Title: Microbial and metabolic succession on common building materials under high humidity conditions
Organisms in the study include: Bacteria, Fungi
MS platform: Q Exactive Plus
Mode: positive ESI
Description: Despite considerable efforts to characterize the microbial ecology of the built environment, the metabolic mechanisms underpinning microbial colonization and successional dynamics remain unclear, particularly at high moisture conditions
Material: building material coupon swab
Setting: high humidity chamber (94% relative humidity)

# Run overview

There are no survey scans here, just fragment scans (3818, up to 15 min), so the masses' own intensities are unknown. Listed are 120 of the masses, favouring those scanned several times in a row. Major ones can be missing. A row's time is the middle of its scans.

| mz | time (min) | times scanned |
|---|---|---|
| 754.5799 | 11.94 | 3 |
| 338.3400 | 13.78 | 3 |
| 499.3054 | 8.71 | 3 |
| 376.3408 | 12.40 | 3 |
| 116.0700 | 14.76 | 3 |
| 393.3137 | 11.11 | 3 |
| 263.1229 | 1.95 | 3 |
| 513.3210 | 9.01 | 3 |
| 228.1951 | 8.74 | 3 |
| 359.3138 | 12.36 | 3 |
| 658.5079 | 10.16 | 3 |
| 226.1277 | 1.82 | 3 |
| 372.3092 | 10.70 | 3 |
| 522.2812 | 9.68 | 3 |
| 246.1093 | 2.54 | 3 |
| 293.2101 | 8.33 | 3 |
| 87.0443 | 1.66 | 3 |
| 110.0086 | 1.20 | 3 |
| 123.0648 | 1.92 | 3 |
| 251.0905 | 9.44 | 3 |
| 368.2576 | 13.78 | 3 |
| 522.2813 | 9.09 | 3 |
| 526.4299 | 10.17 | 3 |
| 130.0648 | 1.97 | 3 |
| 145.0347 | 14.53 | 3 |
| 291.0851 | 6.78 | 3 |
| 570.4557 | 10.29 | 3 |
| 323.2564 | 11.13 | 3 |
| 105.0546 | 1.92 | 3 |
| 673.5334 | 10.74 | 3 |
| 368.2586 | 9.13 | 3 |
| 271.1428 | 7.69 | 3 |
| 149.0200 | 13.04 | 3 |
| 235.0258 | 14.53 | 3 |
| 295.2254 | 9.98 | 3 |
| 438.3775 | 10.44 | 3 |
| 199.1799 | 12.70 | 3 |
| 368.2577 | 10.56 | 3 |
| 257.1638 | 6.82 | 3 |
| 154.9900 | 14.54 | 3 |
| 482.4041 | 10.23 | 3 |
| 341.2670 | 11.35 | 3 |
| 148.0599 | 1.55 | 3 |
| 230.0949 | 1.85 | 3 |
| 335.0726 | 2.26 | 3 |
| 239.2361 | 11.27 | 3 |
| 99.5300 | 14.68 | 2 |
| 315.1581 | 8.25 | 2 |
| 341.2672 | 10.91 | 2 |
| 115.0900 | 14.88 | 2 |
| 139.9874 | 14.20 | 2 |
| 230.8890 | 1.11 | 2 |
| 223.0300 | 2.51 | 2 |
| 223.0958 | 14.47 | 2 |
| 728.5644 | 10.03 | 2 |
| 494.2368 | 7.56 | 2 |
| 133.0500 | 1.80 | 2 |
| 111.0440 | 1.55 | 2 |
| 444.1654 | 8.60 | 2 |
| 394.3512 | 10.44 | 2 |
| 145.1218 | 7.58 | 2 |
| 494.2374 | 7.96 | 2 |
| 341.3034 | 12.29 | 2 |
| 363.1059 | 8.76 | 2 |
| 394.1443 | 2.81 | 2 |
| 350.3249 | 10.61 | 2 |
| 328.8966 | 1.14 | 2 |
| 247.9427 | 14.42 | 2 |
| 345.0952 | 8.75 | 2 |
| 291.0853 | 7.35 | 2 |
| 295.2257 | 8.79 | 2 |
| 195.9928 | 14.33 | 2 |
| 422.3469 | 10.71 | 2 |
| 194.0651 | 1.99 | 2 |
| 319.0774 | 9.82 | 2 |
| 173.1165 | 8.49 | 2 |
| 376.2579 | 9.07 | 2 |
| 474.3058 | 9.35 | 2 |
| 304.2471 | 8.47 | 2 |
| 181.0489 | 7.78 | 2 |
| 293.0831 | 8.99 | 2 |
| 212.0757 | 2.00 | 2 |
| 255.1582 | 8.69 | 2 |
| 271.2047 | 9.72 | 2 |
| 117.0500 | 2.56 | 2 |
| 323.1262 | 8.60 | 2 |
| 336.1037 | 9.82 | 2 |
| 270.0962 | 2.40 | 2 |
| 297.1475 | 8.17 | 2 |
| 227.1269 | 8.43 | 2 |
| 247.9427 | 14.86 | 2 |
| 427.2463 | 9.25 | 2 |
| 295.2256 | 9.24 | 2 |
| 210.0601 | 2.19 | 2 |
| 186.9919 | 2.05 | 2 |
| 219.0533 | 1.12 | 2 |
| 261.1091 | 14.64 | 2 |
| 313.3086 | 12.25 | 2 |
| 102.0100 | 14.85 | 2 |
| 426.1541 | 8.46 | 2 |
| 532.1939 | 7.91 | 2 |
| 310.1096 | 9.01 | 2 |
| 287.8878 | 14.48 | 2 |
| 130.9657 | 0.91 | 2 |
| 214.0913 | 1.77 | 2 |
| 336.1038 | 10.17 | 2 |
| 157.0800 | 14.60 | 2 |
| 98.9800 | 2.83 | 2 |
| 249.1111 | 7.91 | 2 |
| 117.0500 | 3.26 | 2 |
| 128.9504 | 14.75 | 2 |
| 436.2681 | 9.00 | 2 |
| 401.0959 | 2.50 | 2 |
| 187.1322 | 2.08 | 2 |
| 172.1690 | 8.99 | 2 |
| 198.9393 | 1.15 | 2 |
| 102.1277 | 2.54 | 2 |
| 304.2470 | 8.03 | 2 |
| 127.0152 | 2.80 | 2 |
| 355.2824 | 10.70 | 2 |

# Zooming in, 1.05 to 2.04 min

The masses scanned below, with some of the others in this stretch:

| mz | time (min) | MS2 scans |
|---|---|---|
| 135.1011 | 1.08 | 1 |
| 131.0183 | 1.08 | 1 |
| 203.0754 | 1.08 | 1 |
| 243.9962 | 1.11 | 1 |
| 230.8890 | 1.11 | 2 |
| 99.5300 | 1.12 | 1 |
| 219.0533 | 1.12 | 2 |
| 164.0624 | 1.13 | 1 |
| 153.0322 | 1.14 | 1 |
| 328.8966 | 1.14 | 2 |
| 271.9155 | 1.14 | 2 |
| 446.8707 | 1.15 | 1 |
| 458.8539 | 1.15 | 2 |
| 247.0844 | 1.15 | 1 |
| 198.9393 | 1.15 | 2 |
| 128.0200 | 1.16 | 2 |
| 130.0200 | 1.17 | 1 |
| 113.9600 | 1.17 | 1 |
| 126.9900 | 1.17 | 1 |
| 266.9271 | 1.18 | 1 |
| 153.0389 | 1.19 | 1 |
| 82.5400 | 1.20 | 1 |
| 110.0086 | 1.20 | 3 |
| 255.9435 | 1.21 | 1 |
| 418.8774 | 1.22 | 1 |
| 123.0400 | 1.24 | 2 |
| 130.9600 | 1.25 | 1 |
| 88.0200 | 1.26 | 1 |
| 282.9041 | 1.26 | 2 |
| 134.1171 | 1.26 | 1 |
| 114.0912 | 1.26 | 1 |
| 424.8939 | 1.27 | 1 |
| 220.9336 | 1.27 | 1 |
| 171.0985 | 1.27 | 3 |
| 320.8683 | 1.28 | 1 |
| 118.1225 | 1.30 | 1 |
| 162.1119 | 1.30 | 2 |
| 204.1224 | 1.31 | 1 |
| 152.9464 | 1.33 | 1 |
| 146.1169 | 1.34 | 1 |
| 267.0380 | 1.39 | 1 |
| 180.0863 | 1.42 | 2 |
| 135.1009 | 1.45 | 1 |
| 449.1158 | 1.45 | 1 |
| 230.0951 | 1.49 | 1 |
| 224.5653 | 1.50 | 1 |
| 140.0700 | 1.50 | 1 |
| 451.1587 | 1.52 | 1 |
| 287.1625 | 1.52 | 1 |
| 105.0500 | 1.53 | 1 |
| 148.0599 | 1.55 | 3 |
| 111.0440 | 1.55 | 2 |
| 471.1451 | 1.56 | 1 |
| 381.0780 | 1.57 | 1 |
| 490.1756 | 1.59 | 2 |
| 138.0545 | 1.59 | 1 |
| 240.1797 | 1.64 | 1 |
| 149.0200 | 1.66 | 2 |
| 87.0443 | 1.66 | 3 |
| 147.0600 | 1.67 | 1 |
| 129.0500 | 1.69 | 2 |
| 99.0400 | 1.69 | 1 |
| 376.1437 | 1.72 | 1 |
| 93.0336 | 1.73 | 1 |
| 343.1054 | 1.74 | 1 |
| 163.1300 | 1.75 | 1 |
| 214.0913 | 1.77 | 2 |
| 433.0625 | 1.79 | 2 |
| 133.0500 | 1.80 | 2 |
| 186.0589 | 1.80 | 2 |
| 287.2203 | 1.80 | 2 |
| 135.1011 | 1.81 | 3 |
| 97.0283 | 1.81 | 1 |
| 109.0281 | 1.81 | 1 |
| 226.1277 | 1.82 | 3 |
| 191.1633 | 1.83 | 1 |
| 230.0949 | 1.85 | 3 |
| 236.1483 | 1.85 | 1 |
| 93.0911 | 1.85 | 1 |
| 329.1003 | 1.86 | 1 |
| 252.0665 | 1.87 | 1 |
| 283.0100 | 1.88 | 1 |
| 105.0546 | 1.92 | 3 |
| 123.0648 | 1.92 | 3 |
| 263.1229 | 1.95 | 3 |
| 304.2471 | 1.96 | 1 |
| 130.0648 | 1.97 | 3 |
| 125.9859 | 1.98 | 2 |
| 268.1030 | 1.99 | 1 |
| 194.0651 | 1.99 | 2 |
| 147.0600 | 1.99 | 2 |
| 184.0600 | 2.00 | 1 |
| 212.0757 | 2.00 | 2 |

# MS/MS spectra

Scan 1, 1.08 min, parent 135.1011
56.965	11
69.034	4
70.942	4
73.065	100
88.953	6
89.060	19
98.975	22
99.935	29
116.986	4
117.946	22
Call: Likely 2-(2-Ethoxyethoxy)ethanol, CCOCCOCCO (C6H14O3, [M+H]+). Likely class: Organooxygen compounds.
Annotated peaks: 69.034: C4H5O+; 73.065: C4H9O+ (piece *CCOCC); 89.060: C4H9O2+
Possible structures for C6H14O3 [M+H]+ (probability): 2-(2-Ethoxyethoxy)ethanol, CCOCCOCCO 78%; not listed 22%

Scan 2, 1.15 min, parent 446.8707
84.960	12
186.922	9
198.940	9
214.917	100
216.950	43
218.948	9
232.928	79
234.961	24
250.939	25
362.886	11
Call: Reads as inorganic or metal-containing ion.

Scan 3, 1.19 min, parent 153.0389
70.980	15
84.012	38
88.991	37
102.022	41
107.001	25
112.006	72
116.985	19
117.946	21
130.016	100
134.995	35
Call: No annotation.

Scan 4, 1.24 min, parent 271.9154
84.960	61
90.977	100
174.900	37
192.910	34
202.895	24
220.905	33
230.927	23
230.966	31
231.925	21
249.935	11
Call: Reads as inorganic or metal-containing ion.

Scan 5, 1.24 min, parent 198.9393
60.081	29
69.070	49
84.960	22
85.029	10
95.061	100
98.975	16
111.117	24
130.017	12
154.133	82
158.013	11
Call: Unknown.

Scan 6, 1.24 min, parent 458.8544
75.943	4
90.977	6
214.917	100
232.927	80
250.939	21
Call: Reads as inorganic or metal-containing ion.

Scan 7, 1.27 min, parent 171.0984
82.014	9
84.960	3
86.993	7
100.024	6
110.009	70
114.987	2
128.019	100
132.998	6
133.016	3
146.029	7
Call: Best ion formula, uncertain: C7H16NaO3+. Another ion of the same compound would help confirm this. Much of the strong signal is not assigned to this ion.

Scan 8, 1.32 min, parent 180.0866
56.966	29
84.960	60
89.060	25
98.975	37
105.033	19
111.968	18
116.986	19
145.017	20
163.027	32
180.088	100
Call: The ion is C6H14NO5+. A better scan would help confirm this. Much of the strong signal is not assigned to this ion.

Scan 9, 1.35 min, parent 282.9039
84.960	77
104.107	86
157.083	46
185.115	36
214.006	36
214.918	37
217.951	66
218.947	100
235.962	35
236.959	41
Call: Probably not a sample metabolite as such: iron adduct ion, FeC4H4N2O7Cl+. A better scan would help confirm this.

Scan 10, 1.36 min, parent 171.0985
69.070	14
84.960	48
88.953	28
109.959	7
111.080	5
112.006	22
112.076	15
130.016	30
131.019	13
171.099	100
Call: Best ion formula, uncertain: C7H16NaO3+. Another ion of the same compound would help confirm this. Much of the strong signal is not assigned to this ion.

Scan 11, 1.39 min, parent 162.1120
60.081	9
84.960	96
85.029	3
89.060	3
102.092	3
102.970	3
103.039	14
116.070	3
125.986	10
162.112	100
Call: The ion is C7H16NO3+.

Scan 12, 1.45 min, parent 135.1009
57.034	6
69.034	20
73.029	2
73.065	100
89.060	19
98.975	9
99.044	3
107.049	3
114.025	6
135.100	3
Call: Likely 2-(2-Ethoxyethoxy)ethanol, CCOCCOCCO (C6H14O3, [M+H]+). Likely class: Organooxygen compounds.
Annotated peaks: 57.034: C3H5O+; 69.034: C4H5O+; 73.065: C4H9O+ (piece *CCOCC); 89.060: C4H9O2+; 135.100: precursor
Possible structures for C6H14O3 [M+H]+ (probability): 2-(2-Ethoxyethoxy)ethanol, CCOCCOCCO 77%; not listed 23%

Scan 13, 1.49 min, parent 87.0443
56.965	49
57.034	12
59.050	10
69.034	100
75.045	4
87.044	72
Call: Ion C4H7O2+, likely [M+H]+ of C4H6O2; structure open.
Annotated peaks: 57.034: C3H5O+; 59.050: C3H7O+; 69.034: C4H5O+; 87.044: precursor

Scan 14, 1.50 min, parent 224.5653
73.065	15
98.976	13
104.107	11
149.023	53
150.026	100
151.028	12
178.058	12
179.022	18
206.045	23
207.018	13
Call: No confident match or formula.

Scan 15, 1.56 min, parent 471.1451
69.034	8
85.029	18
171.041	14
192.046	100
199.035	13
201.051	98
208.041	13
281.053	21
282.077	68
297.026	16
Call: Small ions: 85.029 C4H5O2+, 69.034 C4H5O+.

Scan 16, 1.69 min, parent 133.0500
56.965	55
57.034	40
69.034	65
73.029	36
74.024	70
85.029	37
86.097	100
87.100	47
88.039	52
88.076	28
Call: Mass differences fit C2H4O2 to 73.029, CH2O2 + H2O to 69.034. Small ions: 88.039 C3H6NO2+, 85.029 C4H5O2+, 74.024 C2H4NO2+, 73.029 C3H5O2+, 69.034 C4H5O+, 57.034 C3H5O+.

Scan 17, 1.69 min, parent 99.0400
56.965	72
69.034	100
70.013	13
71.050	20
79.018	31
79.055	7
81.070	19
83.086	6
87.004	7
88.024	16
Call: No confident match or formula.

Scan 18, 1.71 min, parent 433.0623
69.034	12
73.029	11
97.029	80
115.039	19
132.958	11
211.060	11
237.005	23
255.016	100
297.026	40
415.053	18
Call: Mass differences fit H2O to 415.053. Small ions: 115.039 C5H7O3+, 97.029 C5H5O2+, 73.029 C3H5O2+, 69.034 C4H5O+. Formula candidates: C18H17N4O5S2+, score 0.14.

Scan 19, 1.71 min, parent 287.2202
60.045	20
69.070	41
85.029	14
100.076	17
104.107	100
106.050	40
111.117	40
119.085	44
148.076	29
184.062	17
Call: Best ion formula, uncertain: C16H31O4+. A better scan would help confirm this. Much of the strong signal is not assigned to this ion.

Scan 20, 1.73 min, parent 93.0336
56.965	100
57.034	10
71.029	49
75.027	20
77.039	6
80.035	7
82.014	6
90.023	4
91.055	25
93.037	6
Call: Best ion formula, uncertain: C6H5O+. Another ion of the same compound would help confirm this. Much of the strong signal is not assigned to this ion.

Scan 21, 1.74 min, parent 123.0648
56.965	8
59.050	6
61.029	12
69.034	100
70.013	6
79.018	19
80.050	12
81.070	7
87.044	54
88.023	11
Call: [M+H]+, C4H10O4, OCC(O)C(O)CO, Erythritol [level 2]. Class: Organooxygen compounds.
Annotated peaks: 59.050: C3H7O+; 61.029: C2H5O2+; 69.034: C4H5O+; 87.044: C4H7O2+

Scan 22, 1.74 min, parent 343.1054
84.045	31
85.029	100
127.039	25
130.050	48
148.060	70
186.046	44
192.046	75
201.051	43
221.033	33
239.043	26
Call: Small ions: 130.050 C5H8NO3+, 85.029 C4H5O2+, 84.045 C4H6NO+. Commonly read as 84.045 (glutamate or glutamine fragment), though other structures fit.

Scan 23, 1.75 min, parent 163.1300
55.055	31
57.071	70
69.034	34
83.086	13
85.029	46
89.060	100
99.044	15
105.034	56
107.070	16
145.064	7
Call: Small ions: 89.060 C4H9O2+. Commonly read as 89.060 (polyethylene glycol unit), though other structures fit.

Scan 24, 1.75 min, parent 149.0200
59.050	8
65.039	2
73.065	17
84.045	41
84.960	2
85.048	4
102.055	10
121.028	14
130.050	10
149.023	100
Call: No confident match or formula.

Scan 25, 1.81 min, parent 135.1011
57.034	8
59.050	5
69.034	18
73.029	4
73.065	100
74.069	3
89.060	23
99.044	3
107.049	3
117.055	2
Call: Likely 2-(2-Ethoxyethoxy)ethanol, CCOCCOCCO (C6H14O3, [M+H]+). Likely class: Organooxygen compounds.
Annotated peaks: 57.034: C3H5O+; 59.050: C3H7O+; 69.034: C4H5O+; 73.065: C4H9O+ (piece *CCOCC); 89.060: C4H9O2+
Possible structures for C6H14O3 [M+H]+ (probability): 2-(2-Ethoxyethoxy)ethanol, CCOCCOCCO 77%; not listed 23%

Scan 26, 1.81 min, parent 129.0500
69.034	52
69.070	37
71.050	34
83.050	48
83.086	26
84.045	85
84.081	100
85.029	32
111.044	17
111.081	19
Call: Small ions: 69.070 C5H9+.

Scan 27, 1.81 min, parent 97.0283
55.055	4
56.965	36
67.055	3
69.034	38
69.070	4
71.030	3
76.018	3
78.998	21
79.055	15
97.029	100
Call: Best ion formula, uncertain: C5H5O2+.

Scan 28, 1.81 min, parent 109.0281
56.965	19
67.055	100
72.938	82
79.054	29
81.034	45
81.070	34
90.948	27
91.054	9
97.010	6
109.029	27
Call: The ion is C6H5O2+. Much of the strong signal is not assigned to this ion.

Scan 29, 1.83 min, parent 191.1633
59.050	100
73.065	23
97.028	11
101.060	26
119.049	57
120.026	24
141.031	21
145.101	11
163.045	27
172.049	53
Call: Best ion formula, uncertain: C10H23O3+.

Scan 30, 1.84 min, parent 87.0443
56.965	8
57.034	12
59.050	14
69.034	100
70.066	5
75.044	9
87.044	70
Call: Ion C4H7O2+, likely [M+H]+ of C4H6O2; structure open.
Annotated peaks: 57.034: C3H5O+; 59.050: C3H7O+; 69.034: C4H5O+; 87.044: precursor

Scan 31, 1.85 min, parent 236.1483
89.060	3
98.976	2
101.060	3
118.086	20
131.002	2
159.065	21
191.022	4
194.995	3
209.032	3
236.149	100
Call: Ion C10H22NO5+, likely [M]+ of C10H22NO5; structure open. A better scan would help confirm this.
Annotated peaks: 89.060: C4H9O2+; 101.060: C5H9O2+; 118.086: C5H12NO2+; 159.065: C7H11O4+; 236.149: precursor
Possible structures for C10H22NO5 [M]+ (probability): C[N+](C)(C)CC(=O)OCC(CO)(CO)CO (in silico) 16%; not listed 84%

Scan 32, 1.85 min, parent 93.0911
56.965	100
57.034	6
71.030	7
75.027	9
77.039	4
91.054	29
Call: No confident match or formula.

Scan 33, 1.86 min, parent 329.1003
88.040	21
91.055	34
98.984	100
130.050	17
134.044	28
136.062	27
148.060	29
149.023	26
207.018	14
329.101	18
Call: Small ions: 130.050 C5H8NO3+, 91.055 C7H7+, 88.040 C3H6NO2+. Commonly read as 91.055 (benzyl or tropylium), though other structures fit.

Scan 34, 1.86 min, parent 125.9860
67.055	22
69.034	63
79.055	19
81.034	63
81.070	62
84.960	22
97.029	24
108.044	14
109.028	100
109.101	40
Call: No annotation.

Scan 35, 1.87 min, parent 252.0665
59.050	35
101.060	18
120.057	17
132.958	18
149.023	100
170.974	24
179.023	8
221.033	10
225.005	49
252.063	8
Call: Small ions: 101.060 C5H9O2+, 59.050 C3H7O+.

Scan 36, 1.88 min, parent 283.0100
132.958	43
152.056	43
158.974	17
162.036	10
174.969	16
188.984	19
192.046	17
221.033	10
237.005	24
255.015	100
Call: Reads as inorganic or metal-containing ion. A better scan would help confirm this.

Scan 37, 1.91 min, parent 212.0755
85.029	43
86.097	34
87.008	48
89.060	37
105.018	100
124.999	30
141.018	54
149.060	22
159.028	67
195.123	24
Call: The ion is C6H14NO7+.
Annotated peaks: 85.029: C4H5O2+; 87.008: C3H3O3+; 89.060: C4H9O2+; 105.018: C3H5O4+; 141.018: C6H5O4+; 159.028: C6H7O5+

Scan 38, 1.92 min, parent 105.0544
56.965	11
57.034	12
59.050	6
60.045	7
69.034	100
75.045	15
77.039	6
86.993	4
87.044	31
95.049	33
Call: Elutes with scan 21, and together they fit one molecule, C4H10O4, as [M+H]+ there and [M+H-H2O]+ here. So this ion is probably C4H9O3+.
Annotated peaks: 57.034: C3H5O+; 59.050: C3H7O+; 69.034: C4H5O+; 75.045: C3H7O2+; 87.044: C4H7O2+

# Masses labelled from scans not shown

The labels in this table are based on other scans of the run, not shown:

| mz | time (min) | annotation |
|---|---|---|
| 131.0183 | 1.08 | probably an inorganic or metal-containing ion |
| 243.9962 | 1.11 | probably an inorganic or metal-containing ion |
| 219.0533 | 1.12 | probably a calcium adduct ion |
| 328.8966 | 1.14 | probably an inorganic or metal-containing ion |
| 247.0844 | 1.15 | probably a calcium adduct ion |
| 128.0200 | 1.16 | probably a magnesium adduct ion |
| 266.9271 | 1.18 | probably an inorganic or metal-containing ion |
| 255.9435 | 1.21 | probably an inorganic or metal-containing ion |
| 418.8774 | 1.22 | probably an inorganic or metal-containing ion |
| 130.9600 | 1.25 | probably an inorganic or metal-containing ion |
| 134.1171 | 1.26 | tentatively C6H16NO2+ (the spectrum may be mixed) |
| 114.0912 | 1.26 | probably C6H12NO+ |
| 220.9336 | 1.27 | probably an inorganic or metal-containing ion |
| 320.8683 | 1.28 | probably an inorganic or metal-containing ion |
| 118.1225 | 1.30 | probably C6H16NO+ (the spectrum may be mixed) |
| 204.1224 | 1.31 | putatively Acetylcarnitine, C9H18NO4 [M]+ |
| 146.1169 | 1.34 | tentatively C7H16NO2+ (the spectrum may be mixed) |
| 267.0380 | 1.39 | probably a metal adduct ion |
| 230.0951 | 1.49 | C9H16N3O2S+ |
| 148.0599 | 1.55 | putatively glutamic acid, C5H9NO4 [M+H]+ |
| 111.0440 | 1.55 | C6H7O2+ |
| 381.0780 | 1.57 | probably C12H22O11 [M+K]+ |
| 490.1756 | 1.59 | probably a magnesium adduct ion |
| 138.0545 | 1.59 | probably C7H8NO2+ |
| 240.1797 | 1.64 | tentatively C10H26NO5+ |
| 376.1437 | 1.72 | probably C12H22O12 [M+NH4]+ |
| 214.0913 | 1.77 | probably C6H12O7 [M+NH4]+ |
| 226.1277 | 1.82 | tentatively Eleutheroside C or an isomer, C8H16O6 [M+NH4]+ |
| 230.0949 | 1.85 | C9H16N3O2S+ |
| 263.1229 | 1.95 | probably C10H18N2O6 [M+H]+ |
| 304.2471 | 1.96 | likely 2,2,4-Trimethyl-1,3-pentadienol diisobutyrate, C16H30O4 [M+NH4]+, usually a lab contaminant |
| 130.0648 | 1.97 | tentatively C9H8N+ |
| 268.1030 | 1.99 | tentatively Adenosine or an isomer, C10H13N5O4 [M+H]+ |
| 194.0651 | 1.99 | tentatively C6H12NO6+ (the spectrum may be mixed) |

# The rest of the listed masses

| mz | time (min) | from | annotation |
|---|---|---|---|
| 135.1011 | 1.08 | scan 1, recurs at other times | likely 2-(2-Ethoxyethoxy)ethanol, C6H14O3 [M+H]+, usually a lab contaminant (perhaps background, or a peak's tail) |
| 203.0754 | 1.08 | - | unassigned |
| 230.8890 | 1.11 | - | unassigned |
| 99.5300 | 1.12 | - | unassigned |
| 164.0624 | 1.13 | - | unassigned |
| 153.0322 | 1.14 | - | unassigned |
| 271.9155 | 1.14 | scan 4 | probably an inorganic or metal-containing ion |
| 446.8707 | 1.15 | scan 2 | probably an inorganic or metal-containing ion |
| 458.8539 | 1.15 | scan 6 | probably an inorganic or metal-containing ion |
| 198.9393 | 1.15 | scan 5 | unassigned |
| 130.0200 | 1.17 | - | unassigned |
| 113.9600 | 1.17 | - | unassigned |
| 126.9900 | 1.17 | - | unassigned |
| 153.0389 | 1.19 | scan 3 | unassigned |
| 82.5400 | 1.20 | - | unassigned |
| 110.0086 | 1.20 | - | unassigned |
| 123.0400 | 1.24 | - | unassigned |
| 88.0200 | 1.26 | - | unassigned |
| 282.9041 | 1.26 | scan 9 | probably an iron adduct ion |
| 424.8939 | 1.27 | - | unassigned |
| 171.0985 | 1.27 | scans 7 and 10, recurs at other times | tentatively C7H16NaO3+ (the spectrum may be mixed) (perhaps background, or a peak's tail) |
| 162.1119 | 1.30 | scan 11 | probably C7H16NO3+ |
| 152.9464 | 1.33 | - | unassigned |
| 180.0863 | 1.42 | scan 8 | probably C6H14NO5+ (the spectrum may be mixed) |
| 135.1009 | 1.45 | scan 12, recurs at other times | likely 2-(2-Ethoxyethoxy)ethanol, C6H14O3 [M+H]+, usually a lab contaminant (perhaps background, or a peak's tail) |
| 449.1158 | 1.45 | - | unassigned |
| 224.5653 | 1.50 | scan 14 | unassigned |
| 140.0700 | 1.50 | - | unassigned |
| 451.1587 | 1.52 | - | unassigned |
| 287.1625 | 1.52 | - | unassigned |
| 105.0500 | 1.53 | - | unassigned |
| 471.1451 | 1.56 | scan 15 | unassigned |
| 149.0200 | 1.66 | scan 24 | unassigned |
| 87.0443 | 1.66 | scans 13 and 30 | probably C4H6O2 [M+H]+ |
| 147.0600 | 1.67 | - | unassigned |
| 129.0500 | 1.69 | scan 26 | unassigned |
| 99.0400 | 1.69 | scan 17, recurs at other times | unassigned (perhaps background, or a peak's tail) |
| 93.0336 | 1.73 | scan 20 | tentatively C6H5O+ (the spectrum may be mixed) |
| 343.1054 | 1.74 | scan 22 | unassigned |
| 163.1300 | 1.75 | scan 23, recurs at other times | unassigned (perhaps background, or a peak's tail) |
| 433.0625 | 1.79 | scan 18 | unassigned |
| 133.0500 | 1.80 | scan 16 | unassigned |
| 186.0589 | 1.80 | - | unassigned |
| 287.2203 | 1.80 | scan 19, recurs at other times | tentatively C16H31O4+ (the spectrum may be mixed) (perhaps background, or a peak's tail) |
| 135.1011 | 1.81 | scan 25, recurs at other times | likely 2-(2-Ethoxyethoxy)ethanol, C6H14O3 [M+H]+, usually a lab contaminant (perhaps background, or a peak's tail) |
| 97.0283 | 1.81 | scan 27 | tentatively C5H5O2+ |
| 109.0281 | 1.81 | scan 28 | probably C6H5O2+ (the spectrum may be mixed) |
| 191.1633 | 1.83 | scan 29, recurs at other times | tentatively C10H23O3+ (perhaps background, or a peak's tail) |
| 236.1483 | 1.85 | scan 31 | probably C10H22NO5 [M]+ |
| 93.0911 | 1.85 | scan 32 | unassigned |
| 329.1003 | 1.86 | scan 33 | unassigned |
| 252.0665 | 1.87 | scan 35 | unassigned |
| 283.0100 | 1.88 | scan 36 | probably an inorganic or metal-containing ion |
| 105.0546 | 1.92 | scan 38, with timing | probably [M+H-H2O]+ of the molecule that gives 123.0648 (putatively Erythritol) |
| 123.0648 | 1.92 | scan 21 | putatively Erythritol, C4H10O4 [M+H]+ |
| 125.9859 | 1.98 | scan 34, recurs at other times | unassigned (perhaps background, or a peak's tail) |
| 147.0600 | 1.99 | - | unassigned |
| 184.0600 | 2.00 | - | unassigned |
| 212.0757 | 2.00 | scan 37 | C6H14NO7+ |

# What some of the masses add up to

- At 1.92 min, 2 masses probably come from one molecule, putatively Erythritol (C4H10O4): 123.0648 [M+H]+ and 105.0546 [M+H-H2O]+.